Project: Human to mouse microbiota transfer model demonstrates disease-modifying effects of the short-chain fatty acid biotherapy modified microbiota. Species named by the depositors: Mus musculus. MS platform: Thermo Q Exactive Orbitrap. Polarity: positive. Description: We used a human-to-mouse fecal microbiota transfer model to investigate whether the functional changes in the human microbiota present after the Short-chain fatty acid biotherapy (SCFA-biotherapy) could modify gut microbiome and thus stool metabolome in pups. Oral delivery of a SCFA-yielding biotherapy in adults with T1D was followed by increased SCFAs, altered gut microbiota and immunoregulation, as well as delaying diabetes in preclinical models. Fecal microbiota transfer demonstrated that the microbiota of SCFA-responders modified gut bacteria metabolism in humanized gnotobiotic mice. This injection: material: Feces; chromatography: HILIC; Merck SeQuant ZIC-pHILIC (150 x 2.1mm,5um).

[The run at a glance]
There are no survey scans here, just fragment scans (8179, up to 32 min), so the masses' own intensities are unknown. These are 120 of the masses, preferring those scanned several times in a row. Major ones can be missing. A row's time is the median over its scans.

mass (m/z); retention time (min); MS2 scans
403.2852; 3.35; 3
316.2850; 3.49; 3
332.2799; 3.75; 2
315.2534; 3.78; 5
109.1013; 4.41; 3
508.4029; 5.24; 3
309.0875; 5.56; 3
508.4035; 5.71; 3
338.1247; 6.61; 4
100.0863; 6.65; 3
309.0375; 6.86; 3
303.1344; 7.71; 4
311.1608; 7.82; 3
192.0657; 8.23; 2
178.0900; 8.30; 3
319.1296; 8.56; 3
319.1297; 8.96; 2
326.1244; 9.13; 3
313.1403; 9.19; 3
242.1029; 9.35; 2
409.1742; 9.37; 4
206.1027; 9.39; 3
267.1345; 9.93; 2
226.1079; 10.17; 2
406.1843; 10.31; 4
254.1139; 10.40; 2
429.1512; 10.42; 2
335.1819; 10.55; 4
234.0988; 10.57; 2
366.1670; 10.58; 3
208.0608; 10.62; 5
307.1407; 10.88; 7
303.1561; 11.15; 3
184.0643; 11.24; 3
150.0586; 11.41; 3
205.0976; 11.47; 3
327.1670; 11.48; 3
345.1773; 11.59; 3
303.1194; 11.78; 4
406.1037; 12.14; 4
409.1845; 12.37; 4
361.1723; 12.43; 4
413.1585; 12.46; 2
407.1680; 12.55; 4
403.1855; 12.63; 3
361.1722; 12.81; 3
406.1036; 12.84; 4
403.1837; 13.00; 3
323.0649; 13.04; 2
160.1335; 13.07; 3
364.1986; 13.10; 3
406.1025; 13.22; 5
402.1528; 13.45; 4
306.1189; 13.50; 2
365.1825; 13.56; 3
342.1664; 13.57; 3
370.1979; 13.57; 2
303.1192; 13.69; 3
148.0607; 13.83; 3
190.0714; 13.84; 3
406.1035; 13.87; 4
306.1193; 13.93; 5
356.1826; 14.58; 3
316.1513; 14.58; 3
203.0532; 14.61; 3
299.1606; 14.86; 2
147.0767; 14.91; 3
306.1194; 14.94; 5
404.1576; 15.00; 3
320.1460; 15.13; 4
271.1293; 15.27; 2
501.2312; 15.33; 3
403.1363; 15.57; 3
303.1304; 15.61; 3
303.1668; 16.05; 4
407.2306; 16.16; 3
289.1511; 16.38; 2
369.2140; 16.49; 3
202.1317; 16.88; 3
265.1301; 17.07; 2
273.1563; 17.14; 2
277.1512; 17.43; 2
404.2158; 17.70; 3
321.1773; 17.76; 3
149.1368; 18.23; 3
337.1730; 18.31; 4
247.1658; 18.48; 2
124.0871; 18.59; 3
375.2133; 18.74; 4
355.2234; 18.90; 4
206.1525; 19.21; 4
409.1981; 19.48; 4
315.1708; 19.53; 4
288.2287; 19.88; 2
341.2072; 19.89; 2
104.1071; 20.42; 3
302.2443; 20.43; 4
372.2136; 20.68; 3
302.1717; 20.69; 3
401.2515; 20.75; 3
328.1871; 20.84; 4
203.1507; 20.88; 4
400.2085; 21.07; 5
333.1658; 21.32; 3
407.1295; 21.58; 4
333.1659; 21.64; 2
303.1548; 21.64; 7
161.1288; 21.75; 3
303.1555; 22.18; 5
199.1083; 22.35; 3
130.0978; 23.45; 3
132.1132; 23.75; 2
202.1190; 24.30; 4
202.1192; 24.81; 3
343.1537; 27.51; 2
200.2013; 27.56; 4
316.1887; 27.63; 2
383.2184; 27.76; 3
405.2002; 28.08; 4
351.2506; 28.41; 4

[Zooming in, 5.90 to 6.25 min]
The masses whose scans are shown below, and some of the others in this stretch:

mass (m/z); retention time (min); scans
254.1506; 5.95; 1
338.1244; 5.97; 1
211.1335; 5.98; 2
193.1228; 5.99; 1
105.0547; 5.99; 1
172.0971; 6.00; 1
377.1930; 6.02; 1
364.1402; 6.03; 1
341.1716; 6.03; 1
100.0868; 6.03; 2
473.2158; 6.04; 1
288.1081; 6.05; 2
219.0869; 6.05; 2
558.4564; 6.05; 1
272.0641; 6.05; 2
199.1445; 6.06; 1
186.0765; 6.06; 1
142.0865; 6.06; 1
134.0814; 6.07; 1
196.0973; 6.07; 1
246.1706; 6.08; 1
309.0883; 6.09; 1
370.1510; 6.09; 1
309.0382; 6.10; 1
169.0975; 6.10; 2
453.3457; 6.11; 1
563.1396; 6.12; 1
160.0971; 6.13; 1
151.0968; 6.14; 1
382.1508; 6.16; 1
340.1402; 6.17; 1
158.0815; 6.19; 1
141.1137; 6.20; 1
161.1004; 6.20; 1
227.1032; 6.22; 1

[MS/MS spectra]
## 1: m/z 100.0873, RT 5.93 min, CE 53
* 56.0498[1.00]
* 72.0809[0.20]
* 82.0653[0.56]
C4H10N3+; most likely C4H9N3 as [M+H]+. No structure assigned. Confidence 0.98.
Peaks:
  56.0498 C3H6N+

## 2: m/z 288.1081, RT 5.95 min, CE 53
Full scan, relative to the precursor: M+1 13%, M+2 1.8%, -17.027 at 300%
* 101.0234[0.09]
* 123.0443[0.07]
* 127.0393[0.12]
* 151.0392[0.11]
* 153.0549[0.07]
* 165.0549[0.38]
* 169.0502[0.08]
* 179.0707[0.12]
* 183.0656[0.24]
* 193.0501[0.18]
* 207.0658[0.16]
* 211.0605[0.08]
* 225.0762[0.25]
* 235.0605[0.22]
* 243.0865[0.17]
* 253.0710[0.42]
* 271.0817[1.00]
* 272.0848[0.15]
C12H18NO7+; most likely C12H14O7 as [M+NH4]+. No structure assigned. Confidence 0.97.
Peaks:
  271.0817 C12H15O7+
  253.0710 C12H13O6+
  243.0865 C11H15O6+
  235.0605 C12H11O5+
  225.0762 C11H13O5+
  211.0605 C10H11O5+
  207.0658 C11H11O4+
  193.0501 C10H9O4+
  183.0656 C9H11O4+
  179.0707 C10H11O3+
  169.0502 C8H9O4+
  165.0549 C9H9O3+
  153.0549 C8H9O3+
  151.0392 C8H7O3+
  127.0393 C6H7O3+
  123.0443 C7H7O2+
  101.0234 C4H5O3+

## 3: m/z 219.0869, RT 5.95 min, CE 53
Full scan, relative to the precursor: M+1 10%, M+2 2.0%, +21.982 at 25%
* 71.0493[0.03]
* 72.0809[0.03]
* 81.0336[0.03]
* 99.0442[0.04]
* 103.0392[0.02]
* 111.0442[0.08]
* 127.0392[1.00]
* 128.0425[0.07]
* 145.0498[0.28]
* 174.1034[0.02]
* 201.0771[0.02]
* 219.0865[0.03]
C9H15O6+; most likely C9H14O6 as [M+H]+. No structure assigned. Confidence 0.77.
Peaks:
  219.0865 C9H15O6+ precursor
  145.0498 C6H9O4+
  127.0392 C6H7O3+
  111.0442 C6H7O2+
  99.0442 C5H7O2+

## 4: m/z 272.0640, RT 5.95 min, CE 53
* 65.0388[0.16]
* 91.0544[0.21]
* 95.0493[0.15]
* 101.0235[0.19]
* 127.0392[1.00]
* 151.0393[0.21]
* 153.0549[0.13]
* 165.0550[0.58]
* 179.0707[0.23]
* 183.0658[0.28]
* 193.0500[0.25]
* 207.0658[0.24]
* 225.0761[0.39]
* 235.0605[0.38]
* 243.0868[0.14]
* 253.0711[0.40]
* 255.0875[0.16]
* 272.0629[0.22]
Low-mass fragments fit 153.0549 C8H9O3+, 127.0392 C6H7O3+, 101.0235 C4H5O3+, 95.0493 C6H7O+, 91.0544 C7H7+, 65.0388 C5H5+. Possible markers: 91.0544 (benzyl or tropylium). The spectrum may be mixed.

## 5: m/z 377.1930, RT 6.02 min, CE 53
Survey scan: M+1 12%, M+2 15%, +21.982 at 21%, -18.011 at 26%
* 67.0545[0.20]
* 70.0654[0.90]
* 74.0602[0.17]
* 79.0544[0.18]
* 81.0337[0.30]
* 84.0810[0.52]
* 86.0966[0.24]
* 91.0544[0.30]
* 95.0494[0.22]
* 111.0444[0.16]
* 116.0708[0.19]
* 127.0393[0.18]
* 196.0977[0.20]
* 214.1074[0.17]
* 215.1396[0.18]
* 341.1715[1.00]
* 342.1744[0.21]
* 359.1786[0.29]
Ranked ion formulas (unconfirmed): C16H29N2O8+ 0.90. The first would be C16H28N2O8 as [M+H]+. Assuming C16H29N2O8+: peaks explained: 341.1715 C16H25N2O6+, 215.1396 C10H19N2O3+, 214.1074 C10H16NO4+, 196.0977 C10H14NO3+, 127.0393 C6H7O3+, 116.0708 C5H10NO2+, 111.0444 C6H7O2+, 95.0494 C6H7O+, 91.0544 C7H7+, 86.0966 C5H12N+, 84.0810 C5H10N+, 81.0337 C5H5O+, 79.0544 C6H7+, 74.0602 C3H8NO+, 70.0654 C4H8N+, 67.0545 C5H7+. Precursor loses 2 H2O to 341.1715, C6H10O5 to 215.1396.

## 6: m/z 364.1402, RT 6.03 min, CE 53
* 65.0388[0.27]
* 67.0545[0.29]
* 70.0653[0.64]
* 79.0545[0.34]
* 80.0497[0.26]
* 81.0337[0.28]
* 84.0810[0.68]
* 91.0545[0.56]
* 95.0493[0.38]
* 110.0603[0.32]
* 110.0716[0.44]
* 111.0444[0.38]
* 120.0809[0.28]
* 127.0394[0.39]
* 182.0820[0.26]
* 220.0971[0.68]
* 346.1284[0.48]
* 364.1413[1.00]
Low-mass fragments fit 127.0394 C6H7O3+, 120.0809 C8H10N+, 111.0444 C6H7O2+, 110.0716 C5H8N3+, 110.0603 C6H8NO+, 95.0493 C6H7O+, 91.0545 C7H7+, 84.0810 C5H10N+, 81.0337 C5H5O+, 80.0497 C5H6N+, 79.0545 C6H7+, 70.0653 C4H8N+, 67.0545 C5H7+, 65.0388 C5H5+. Possible markers: 120.0809 (phenylalanine immonium), 110.0716 (histidine immonium), 91.0545 (benzyl or tropylium). The spectrum may be mixed.

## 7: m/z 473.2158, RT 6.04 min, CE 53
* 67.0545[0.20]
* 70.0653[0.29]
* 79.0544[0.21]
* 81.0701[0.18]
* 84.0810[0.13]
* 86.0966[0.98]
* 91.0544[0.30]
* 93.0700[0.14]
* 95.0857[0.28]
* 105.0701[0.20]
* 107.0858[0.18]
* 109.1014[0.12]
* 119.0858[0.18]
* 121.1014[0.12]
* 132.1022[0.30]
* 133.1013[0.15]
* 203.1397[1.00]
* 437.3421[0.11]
Low-mass fragments fit 133.1013 C10H13+, 132.1022 C6H14NO2+, 121.1014 C9H13+, 119.0858 C9H11+, 109.1014 C8H13+, 107.0858 C8H11+, 105.0701 C8H9+, 95.0857 C7H11+, 93.0700 C7H9+, 91.0544 C7H7+, 86.0966 C5H12N+, 84.0810 C5H10N+, 81.0701 C6H9+, 79.0544 C6H7+, 70.0653 C4H8N+, 67.0545 C5H7+. Possible markers: 91.0544 (benzyl or tropylium), 86.0966 (leucine or isoleucine immonium), 70.0653 (proline immonium). The spectrum may be mixed.

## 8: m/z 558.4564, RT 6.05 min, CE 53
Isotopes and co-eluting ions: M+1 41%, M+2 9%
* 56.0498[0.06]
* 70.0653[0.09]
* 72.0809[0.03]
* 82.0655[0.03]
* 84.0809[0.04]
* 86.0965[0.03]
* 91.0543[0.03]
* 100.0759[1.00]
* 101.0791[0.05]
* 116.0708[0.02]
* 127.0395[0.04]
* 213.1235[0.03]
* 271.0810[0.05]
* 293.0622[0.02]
Ranked ion formulas (unconfirmed): C32H64NO4S+ 0.88. Assuming C32H64NO4S+: fragments: 127.0395 C6H7O3+, 100.0759 C5H10NO+, 84.0809 C5H10N+, 70.0653 C4H8N+, 56.0498 C3H6N+.

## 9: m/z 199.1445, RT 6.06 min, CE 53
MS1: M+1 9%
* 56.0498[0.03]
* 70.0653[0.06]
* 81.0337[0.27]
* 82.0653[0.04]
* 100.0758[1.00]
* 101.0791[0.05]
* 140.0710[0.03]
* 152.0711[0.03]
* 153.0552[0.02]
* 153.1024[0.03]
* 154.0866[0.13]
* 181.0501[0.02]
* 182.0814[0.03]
Ion formula C10H19N2O2+; adduct and structure open. Confidence 1.00.
Peaks:
  154.0866 C8H12NO2+
  100.0758 C5H10NO+
  81.0337 C5H5O+
  70.0653 C4H8N+

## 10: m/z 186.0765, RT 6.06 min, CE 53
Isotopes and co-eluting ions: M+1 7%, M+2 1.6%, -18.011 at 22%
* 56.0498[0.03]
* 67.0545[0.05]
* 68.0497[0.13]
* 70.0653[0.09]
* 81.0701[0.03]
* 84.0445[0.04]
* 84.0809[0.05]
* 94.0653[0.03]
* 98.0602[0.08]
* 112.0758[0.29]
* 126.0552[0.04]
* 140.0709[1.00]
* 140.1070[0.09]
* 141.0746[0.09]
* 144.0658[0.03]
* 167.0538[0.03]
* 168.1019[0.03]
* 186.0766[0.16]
Ion formula C8H12NO4+; adduct and structure open. Confidence 1.00.
Peaks:
  186.0766 C8H12NO4+ precursor
  140.0709 C7H10NO2+
  112.0758 C6H10NO+
  98.0602 C5H8NO+
  84.0809 C5H10N+
  84.0445 C4H6NO+
  70.0653 C4H8N+
  68.0497 C4H6N+
  67.0545 C5H7+
Chance of each structure for C8H11NO4 [M+H]+:
  1-(2-oxopropanoyl)pyrrolidine-2-carboxylic acid, CC(=O)C(=O)N1CCCC1C(=O)O: 23%
  something else: 77%

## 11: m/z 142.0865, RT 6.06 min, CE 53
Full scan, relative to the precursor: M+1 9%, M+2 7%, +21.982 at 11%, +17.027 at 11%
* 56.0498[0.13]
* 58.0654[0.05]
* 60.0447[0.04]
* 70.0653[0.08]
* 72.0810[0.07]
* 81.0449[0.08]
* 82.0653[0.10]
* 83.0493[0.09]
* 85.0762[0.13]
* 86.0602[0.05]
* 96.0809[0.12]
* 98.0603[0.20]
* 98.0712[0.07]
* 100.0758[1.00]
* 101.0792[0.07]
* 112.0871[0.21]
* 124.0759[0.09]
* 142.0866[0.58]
Ion formula C7H12NO2+; adduct and structure open. Confidence 0.99.
Peaks:
  142.0866 C7H12NO2+ precursor
  124.0759 C7H10NO+
  100.0758 C5H10NO+
  98.0603 C5H8NO+
  96.0809 C6H10N+
  86.0602 C4H8NO+
  83.0493 C5H7O+
  82.0653 C5H8N+
  72.0810 C4H10N+
  70.0653 C4H8N+
  58.0654 C3H8N+
  56.0498 C3H6N+

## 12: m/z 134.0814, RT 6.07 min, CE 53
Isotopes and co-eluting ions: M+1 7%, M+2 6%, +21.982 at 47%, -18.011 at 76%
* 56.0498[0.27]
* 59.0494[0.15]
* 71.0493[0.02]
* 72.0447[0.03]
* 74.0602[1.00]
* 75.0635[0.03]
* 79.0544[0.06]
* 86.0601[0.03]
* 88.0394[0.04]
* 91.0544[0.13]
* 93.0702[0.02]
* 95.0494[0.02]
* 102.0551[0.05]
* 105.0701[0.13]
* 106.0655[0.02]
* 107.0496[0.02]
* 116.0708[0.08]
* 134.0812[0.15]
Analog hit: Homoserine | NC(CCO)C(=O)O | [M+H]+ | delta +14.0157 | +CH2. Likely C5H11NO3, observed as [M+H]+. The formula is firmer than the structure.
Peaks:
  134.0812 C5H12NO3+ precursor
  116.0708 C5H10NO2+
  102.0551 C4H8NO2+
  88.0394 C3H6NO2+
  74.0602 C3H8NO+
  56.0498 C3H6N+

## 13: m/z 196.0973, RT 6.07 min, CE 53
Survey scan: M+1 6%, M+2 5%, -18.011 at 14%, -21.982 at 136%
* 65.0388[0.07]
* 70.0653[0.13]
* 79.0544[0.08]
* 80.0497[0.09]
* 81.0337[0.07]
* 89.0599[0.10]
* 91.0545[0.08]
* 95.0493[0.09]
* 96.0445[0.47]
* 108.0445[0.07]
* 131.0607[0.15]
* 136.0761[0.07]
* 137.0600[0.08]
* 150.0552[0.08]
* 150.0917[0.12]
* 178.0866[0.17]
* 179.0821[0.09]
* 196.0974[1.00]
Ion formula probably C10H14NO3+. This spectrum alone may not be enough to confirm it. Confidence 0.83.
Peaks:
  196.0974 C10H14NO3+ precursor
  178.0866 C10H12NO2+
  150.0917 C9H12NO+
  150.0552 C8H8NO2+
  137.0600 C8H9O2+
  136.0761 C8H10NO+
  108.0445 C6H6NO+
  96.0445 C5H6NO+
  95.0493 C6H7O+
  91.0545 C7H7+
  89.0599 C4H9O2+
  81.0337 C5H5O+
  80.0497 C5H6N+
  79.0544 C6H7+
  70.0653 C4H8N+
  65.0388 C5H5+

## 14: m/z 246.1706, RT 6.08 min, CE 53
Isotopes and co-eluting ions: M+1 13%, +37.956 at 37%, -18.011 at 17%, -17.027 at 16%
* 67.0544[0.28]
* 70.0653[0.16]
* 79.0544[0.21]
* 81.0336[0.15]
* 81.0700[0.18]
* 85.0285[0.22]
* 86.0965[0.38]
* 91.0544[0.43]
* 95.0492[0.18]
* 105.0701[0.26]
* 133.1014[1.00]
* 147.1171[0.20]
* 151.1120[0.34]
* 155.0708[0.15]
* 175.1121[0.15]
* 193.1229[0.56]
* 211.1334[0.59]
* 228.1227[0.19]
Ion formula C12H24NO4+; adduct and structure open. Confidence 1.00.
Peaks:
  211.1334 C12H19O3+
  193.1229 C12H17O2+
  175.1121 C12H15O+
  151.1120 C10H15O+
  147.1171 C11H15+
  133.1014 C10H13+
  105.0701 C8H9+
  95.0492 C6H7O+
  91.0544 C7H7+
  85.0285 C4H5O2+
  81.0700 C6H9+
  81.0336 C5H5O+
  79.0544 C6H7+
  67.0544 C5H7+

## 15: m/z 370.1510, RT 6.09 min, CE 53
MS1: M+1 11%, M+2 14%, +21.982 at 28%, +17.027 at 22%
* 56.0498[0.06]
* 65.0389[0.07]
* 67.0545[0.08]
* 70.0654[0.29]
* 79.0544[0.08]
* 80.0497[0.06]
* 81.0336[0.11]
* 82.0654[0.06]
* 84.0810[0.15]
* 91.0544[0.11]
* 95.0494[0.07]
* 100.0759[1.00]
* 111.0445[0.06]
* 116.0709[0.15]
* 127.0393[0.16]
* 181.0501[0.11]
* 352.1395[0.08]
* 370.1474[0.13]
Ranked ion formulas (unconfirmed): C17H24NO8+ 0.87. Assuming C17H24NO8+: assigned product ions: 352.1395 C17H22NO7+, 181.0501 C9H9O4+, 127.0393 C6H7O3+, 116.0709 C5H10NO2+, 111.0445 C6H7O2+, 100.0759 C5H10NO+, 95.0494 C6H7O+, 91.0544 C7H7+, 84.0810 C5H10N+, 82.0654 C5H8N+, 81.0336 C5H5O+, 80.0497 C5H6N+, 79.0544 C6H7+, 70.0654 C4H8N+, 67.0545 C5H7+, 65.0389 C5H5+, 56.0498 C3H6N+.

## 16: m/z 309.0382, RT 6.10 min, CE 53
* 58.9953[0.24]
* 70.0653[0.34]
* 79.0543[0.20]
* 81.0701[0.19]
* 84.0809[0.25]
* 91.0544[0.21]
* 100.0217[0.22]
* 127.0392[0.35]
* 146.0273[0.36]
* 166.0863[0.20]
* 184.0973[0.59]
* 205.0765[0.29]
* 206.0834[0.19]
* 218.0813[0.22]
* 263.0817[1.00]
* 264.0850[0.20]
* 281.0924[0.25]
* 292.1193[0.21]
Low-mass fragments fit 127.0392 C6H7O3+, 91.0544 C7H7+, 84.0809 C5H10N+, 81.0701 C6H9+, 79.0543 C6H7+, 70.0653 C4H8N+. Possible markers: 91.0544 (benzyl or tropylium), 84.0809 (lysine or pipecolate immonium), 70.0653 (proline immonium). The spectrum may be mixed.

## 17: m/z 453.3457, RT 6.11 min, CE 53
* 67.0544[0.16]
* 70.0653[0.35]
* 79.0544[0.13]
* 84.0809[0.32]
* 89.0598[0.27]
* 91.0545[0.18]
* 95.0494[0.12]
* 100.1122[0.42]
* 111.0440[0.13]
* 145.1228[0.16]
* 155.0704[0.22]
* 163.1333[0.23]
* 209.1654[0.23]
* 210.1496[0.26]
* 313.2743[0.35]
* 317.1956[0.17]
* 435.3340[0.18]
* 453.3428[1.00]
Ranked ion formulas (unconfirmed): C24H45N4O4+ 0.52; C27H46N2NaO2+ 0.10. The first would be C24H44N4O4 as [M+H]+. Assuming C24H45N4O4+: fragments: 435.3340 C24H43N4O3+, 313.2743 C19H37O3+, 210.1496 C12H20NO2+, 209.1654 C12H21N2O+, 163.1333 C8H19O3+, 155.0704 C8H11O3+, 145.1228 C8H17O2+, 111.0440 C6H7O2+, 100.1122 C6H14N+, 95.0494 C6H7O+, 91.0545 C7H7+, 84.0809 C5H10N+, 79.0544 C6H7+, 70.0653 C4H8N+, 67.0544 C5H7+. Precursor loses H2O to 435.3340. The spectrum may be mixed.

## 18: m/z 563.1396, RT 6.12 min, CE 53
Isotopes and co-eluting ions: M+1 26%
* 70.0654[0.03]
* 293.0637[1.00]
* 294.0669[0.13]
Ranked ion formulas (unconfirmed): C20H28N4O13P+ 0.23.

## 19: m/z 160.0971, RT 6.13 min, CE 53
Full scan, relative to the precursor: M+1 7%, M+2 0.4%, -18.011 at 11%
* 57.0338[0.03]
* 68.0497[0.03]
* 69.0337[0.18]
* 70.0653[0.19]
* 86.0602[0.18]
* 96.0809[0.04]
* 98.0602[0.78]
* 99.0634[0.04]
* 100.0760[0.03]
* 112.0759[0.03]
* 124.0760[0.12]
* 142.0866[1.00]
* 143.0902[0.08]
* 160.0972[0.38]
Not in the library, but it fragments like N-methyldeoxynojirimycin (CN1CC(O)C(O)C(O)C1CO) offset by -18.0106 = -H2O. Ion formula C7H14NO3+. The scaffold is a hypothesis.
Peaks:
  160.0972 C7H14NO3+ precursor
  142.0866 C7H12NO2+
  124.0760 C7H10NO+
  112.0759 C6H10NO+
  100.0760 C5H10NO+
  98.0602 C5H8NO+
  96.0809 C6H10N+
  86.0602 C4H8NO+
  70.0653 C4H8N+
  69.0337 C4H5O+
  68.0497 C4H6N+
  57.0338 C3H5O+

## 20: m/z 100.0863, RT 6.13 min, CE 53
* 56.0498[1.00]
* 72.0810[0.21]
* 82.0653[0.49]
Ion formula probably C4H10N3+. Confidence 0.54. The spectrum may be mixed.
Peaks:
  56.0498 C3H6N+

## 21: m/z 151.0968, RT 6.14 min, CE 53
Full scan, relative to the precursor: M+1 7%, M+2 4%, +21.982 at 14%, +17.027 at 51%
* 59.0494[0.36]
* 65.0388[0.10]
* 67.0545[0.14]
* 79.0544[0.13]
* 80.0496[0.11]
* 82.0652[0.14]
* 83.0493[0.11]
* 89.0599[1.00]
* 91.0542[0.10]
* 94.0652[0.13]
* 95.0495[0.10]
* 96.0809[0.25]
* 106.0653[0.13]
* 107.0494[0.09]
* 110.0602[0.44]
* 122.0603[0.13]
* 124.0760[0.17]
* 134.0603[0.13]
Ion formula C6H15O4+; adduct and structure open. Confidence 0.99.
Peaks:
  89.0599 C4H9O2+
  83.0493 C5H7O+
  79.0544 C6H7+
  67.0545 C5H7+
  65.0388 C5H5+
  59.0494 C3H7O+
Chance of each structure for C6H14O4 [M+H]+:
  Triethylene glycol, OCCOCCOCCO: 28%
  something else: 72%

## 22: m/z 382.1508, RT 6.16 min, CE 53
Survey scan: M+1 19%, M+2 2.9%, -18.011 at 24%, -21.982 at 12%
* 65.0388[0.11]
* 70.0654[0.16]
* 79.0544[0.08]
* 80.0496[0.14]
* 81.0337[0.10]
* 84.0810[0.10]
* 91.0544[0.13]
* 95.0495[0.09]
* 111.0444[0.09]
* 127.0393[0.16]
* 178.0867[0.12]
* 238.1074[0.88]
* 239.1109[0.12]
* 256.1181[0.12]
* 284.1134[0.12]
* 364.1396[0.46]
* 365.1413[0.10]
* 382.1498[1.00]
C18H24NO8+; most likely C18H23NO8 as [M+H]+. No structure assigned. Confidence 0.86.
Peaks:
  382.1498 C18H24NO8+ precursor
  364.1396 C18H22NO7+
  284.1134 C13H18NO6+
  256.1181 C12H18NO5+
  238.1074 C12H16NO4+
  178.0867 C10H12NO2+
  127.0393 C6H7O3+
  111.0444 C6H7O2+
  95.0495 C6H7O+
  91.0544 C7H7+
  84.0810 C5H10N+
  81.0337 C5H5O+
  80.0496 C5H6N+
  79.0544 C6H7+
  70.0654 C4H8N+
  65.0388 C5H5+

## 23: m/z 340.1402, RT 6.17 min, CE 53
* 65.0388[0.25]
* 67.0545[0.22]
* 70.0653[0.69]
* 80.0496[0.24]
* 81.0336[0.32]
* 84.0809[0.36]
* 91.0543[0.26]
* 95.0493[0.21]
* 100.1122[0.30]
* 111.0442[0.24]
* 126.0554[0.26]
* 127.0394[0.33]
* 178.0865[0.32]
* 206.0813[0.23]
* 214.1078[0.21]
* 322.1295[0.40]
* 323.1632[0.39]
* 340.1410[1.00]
Precursor loses H2O to 322.1295, C6H10O5 to 178.0865. Low-mass fragments fit 127.0394 C6H7O3+, 126.0554 C6H8NO2+, 111.0442 C6H7O2+, 100.1122 C6H14N+, 95.0493 C6H7O+, 91.0543 C7H7+, 84.0809 C5H10N+, 81.0336 C5H5O+, 80.0496 C5H6N+, 70.0653 C4H8N+, 67.0545 C5H7+, 65.0388 C5H5+. Possible markers: 91.0543 (benzyl or tropylium), 84.0809 (lysine or pipecolate immonium), 70.0653 (proline immonium). The spectrum may be mixed.

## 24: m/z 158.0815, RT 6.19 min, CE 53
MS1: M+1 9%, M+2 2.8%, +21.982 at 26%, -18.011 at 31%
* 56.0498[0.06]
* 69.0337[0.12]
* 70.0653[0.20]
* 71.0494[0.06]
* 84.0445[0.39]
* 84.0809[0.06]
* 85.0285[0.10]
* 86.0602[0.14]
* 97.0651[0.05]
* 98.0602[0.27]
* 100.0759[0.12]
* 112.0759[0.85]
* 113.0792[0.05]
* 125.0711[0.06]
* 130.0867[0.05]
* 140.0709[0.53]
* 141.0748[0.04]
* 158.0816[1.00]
C7H12NO3+; most likely C7H11NO3 as [M+H]+. No structure assigned. Confidence 0.84.
Peaks:
  158.0816 C7H12NO3+ precursor
  140.0709 C7H10NO2+
  130.0867 C6H12NO2+
  112.0759 C6H10NO+
  100.0759 C5H10NO+
  98.0602 C5H8NO+
  97.0651 C6H9O+
  86.0602 C4H8NO+
  85.0285 C4H5O2+
  84.0809 C5H10N+
  84.0445 C4H6NO+
  71.0494 C4H7O+
  70.0653 C4H8N+
  69.0337 C4H5O+
  56.0498 C3H6N+
Chance of each structure:
  4-amino-6-hydroxy-5-oxoheptanoic acid, CC(O)C(=O)C(N)CCC(=O)O as [M+H-H2O]+: 7%
  4-amino-5-oxohept-6-enoic acid, C=CC(=O)C(N)CCC(=O)O as [M+H]+: 4%
  something else: 89%

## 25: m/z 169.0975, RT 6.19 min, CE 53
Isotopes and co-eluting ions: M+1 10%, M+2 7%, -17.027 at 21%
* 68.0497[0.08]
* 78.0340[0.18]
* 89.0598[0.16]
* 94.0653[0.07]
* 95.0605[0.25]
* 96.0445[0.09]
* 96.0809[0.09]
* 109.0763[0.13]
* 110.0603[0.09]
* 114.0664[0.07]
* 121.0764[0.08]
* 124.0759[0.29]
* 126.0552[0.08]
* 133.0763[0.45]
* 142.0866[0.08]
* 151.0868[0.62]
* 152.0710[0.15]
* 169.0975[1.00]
C8H13N2O2+; most likely C8H12N2O2 as [M+H]+. No structure assigned. Confidence 0.85.
Peaks:
  169.0975 C8H13N2O2+ precursor
  152.0710 C8H10NO2+
  151.0868 C8H11N2O+
  142.0866 C7H12NO2+
  133.0763 C8H9N2+
  126.0552 C6H8NO2+
  124.0759 C7H10NO+
  121.0764 C7H9N2+
  110.0603 C6H8NO+
  109.0763 C6H9N2+
  96.0809 C6H10N+
  96.0445 C5H6NO+
  95.0605 C5H7N2+
  94.0653 C6H8N+
  78.0340 C5H4N+
  68.0497 C4H6N+
Chance of each structure for C8H12N2O2 [M+H]+:
  2-[5-(2-hydroxyethyl)pyrazin-2-yl]ethanol, OCCc1cnc(CCO)cn1: 15%
  something else: 85%

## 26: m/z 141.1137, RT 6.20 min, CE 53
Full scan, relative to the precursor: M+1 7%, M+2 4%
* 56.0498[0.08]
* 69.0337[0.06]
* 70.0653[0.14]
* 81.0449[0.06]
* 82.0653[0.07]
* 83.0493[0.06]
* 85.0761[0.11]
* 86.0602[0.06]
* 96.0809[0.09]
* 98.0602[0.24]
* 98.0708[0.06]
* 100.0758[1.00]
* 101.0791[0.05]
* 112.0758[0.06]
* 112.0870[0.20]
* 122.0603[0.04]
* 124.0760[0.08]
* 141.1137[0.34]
Ion formula C6H13N4+; adduct and structure open.

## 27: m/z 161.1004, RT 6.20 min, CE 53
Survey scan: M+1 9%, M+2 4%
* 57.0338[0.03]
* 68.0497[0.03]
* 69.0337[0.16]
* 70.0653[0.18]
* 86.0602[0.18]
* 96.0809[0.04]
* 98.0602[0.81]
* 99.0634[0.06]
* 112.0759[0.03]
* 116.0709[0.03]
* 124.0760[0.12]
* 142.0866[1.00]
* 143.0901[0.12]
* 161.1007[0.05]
C7H14NO3+; most likely C7H13NO3 as [M+H]+. No structure assigned. The selected precursor is its M+1 isotope peak. Confidence 0.93.

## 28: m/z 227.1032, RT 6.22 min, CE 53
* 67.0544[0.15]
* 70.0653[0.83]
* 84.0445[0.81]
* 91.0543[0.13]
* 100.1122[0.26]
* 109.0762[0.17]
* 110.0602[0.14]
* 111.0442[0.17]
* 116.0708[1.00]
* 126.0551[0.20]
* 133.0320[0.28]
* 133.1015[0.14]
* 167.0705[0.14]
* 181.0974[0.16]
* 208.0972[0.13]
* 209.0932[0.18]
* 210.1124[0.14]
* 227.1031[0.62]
C10H15N2O4+; most likely C10H14N2O4 as [M+H]+. No structure assigned. Confidence 0.85. The spectrum may be mixed.
Peaks:
  227.1031 C10H15N2O4+ precursor
  209.0932 C10H13N2O3+
  181.0974 C9H13N2O2+
  167.0705 C9H11O3+
  126.0551 C6H8NO2+
  116.0708 C5H10NO2+
  111.0442 C6H7O2+
  110.0602 C6H8NO+
  109.0762 C6H9N2+
  91.0543 C7H7+
  84.0445 C4H6NO+
  70.0653 C4H8N+
  67.0544 C5H7+

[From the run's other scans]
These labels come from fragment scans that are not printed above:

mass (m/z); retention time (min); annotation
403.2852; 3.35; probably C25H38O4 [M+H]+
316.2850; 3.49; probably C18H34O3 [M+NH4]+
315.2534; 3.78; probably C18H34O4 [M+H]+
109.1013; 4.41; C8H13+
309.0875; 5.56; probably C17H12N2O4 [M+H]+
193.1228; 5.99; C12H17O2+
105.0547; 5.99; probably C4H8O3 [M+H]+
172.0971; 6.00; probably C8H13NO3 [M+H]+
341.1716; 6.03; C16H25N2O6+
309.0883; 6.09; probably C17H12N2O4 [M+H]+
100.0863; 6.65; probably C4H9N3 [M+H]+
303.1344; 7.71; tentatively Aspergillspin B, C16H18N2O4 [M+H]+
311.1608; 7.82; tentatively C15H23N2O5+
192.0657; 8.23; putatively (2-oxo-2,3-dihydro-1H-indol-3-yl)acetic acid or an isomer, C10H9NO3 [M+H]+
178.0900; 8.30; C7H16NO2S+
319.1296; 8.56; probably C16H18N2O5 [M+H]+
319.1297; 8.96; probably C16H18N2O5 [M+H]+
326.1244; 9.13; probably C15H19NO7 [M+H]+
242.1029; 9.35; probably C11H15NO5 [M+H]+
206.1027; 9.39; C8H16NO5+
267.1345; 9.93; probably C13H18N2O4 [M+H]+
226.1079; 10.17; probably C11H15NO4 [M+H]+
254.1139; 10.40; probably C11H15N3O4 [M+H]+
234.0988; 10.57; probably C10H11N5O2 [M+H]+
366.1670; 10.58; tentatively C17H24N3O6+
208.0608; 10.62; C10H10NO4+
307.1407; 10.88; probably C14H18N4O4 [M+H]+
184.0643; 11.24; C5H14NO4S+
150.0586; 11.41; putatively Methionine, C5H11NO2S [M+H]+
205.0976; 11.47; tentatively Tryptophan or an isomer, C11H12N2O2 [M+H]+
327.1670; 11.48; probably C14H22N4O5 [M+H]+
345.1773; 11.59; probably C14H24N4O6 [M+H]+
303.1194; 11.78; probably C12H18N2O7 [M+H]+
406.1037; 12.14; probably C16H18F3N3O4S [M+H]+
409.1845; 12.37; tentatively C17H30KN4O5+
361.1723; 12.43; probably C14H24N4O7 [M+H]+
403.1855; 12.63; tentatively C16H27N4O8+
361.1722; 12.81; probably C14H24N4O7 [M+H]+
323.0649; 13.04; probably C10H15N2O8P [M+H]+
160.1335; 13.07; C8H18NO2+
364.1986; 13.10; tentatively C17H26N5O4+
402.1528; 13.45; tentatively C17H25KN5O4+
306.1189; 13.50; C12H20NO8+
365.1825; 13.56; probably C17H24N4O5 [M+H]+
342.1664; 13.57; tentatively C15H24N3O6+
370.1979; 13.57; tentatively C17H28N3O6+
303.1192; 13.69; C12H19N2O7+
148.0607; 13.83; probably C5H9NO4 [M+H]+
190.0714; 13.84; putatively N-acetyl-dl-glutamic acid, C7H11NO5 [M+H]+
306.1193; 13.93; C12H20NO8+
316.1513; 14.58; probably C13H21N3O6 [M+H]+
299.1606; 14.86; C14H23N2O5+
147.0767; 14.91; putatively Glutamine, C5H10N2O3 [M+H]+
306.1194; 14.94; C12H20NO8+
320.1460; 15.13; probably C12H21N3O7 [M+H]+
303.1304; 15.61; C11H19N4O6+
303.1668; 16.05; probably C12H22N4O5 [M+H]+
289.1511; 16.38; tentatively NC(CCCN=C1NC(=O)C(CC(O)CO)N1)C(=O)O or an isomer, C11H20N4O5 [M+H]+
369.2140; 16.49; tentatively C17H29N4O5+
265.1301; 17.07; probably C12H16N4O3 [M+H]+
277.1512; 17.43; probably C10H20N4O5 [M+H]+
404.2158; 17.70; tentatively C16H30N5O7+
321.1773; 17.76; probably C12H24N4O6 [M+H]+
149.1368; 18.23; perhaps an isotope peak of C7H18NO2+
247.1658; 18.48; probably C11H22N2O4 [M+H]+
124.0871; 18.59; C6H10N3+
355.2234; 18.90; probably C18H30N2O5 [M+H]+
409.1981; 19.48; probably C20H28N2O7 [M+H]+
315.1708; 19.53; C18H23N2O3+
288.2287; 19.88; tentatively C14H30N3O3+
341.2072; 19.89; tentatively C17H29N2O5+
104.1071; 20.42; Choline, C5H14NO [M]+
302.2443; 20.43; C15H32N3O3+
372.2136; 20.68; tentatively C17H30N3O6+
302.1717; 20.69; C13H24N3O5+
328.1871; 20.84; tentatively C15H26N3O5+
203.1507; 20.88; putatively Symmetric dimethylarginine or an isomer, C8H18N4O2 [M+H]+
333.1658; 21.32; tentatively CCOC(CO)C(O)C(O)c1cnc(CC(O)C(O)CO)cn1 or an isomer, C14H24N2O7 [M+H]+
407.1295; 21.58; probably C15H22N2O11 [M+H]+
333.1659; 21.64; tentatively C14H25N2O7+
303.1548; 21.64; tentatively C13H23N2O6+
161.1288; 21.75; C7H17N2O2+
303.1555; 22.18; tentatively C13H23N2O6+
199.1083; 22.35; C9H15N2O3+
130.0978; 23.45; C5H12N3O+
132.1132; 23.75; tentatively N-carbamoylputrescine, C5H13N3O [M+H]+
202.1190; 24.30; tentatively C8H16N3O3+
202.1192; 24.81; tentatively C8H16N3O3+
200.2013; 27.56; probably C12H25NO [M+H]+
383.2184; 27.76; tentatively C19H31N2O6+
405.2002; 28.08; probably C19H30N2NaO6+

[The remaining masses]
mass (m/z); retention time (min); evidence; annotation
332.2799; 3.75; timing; probably [M+NH4]+ of the molecule that gives 315.2534 (C18H34O4)
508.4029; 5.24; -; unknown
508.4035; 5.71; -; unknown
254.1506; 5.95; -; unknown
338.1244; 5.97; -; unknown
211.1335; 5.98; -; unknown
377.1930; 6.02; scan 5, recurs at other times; unknown (perhaps background, or a peak's tail)
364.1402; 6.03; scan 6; unknown
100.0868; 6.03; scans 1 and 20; probably C4H9N3 [M+H]+
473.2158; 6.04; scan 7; unknown
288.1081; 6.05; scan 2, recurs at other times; probably C12H14O7 [M+NH4]+ (perhaps background, or a peak's tail)
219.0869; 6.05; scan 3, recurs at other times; probably C9H14O6 [M+H]+ (perhaps background, or a peak's tail)
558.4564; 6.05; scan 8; unknown
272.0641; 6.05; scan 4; unknown
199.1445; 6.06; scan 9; C10H19N2O2+
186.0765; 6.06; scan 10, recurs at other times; C8H12NO4+ (perhaps background, or a peak's tail)
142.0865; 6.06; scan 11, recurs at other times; C7H12NO2+ (perhaps background, or a peak's tail)
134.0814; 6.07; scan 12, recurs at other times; probably C5H11NO3 [M+H]+ (perhaps background, or a peak's tail)
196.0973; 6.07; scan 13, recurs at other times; tentatively C10H14NO3+ (perhaps background, or a peak's tail)
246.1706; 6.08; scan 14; C12H24NO4+
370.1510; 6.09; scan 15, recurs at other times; unknown (perhaps background, or a peak's tail)
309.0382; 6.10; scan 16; unknown
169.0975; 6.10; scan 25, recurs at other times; probably C8H12N2O2 [M+H]+ (perhaps background, or a peak's tail)
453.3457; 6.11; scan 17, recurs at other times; unknown (perhaps background, or a peak's tail)
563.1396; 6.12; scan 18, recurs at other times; unknown (perhaps background, or a peak's tail)
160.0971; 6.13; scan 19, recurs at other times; C7H14NO3+ (perhaps background, or a peak's tail)
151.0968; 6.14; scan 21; C6H15O4+
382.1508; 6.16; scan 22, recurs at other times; probably C18H23NO8 [M+H]+ (perhaps background, or a peak's tail)
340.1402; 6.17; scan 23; unknown
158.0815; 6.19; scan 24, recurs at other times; probably C7H11NO3 [M+H]+ (perhaps background, or a peak's tail)
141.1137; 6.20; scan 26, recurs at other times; probably C6H13N4+ (perhaps background, or a peak's tail)
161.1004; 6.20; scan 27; perhaps an isotope peak of C7H14NO3+
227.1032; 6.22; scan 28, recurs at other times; probably C10H14N2O4 [M+H]+ (the spectrum may be mixed) (perhaps background, or a peak's tail)
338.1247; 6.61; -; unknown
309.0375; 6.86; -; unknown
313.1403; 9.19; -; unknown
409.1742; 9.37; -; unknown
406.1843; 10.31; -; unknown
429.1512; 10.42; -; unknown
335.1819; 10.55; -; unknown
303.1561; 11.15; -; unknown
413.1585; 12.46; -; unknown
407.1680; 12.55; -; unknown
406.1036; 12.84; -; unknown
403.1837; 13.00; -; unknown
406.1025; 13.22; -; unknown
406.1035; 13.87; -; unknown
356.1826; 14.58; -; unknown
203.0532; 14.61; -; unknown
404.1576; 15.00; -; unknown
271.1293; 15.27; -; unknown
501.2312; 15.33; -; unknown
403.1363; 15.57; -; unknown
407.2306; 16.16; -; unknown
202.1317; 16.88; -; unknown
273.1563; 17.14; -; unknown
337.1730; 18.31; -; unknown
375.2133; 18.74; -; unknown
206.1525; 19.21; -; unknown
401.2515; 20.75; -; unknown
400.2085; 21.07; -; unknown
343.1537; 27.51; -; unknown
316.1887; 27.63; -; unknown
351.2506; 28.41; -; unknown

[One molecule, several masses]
- At 3.78 min, 2 masses probably come from one molecule, C18H34O4: 315.2534 [M+H]+ and 332.2799 [M+NH4]+.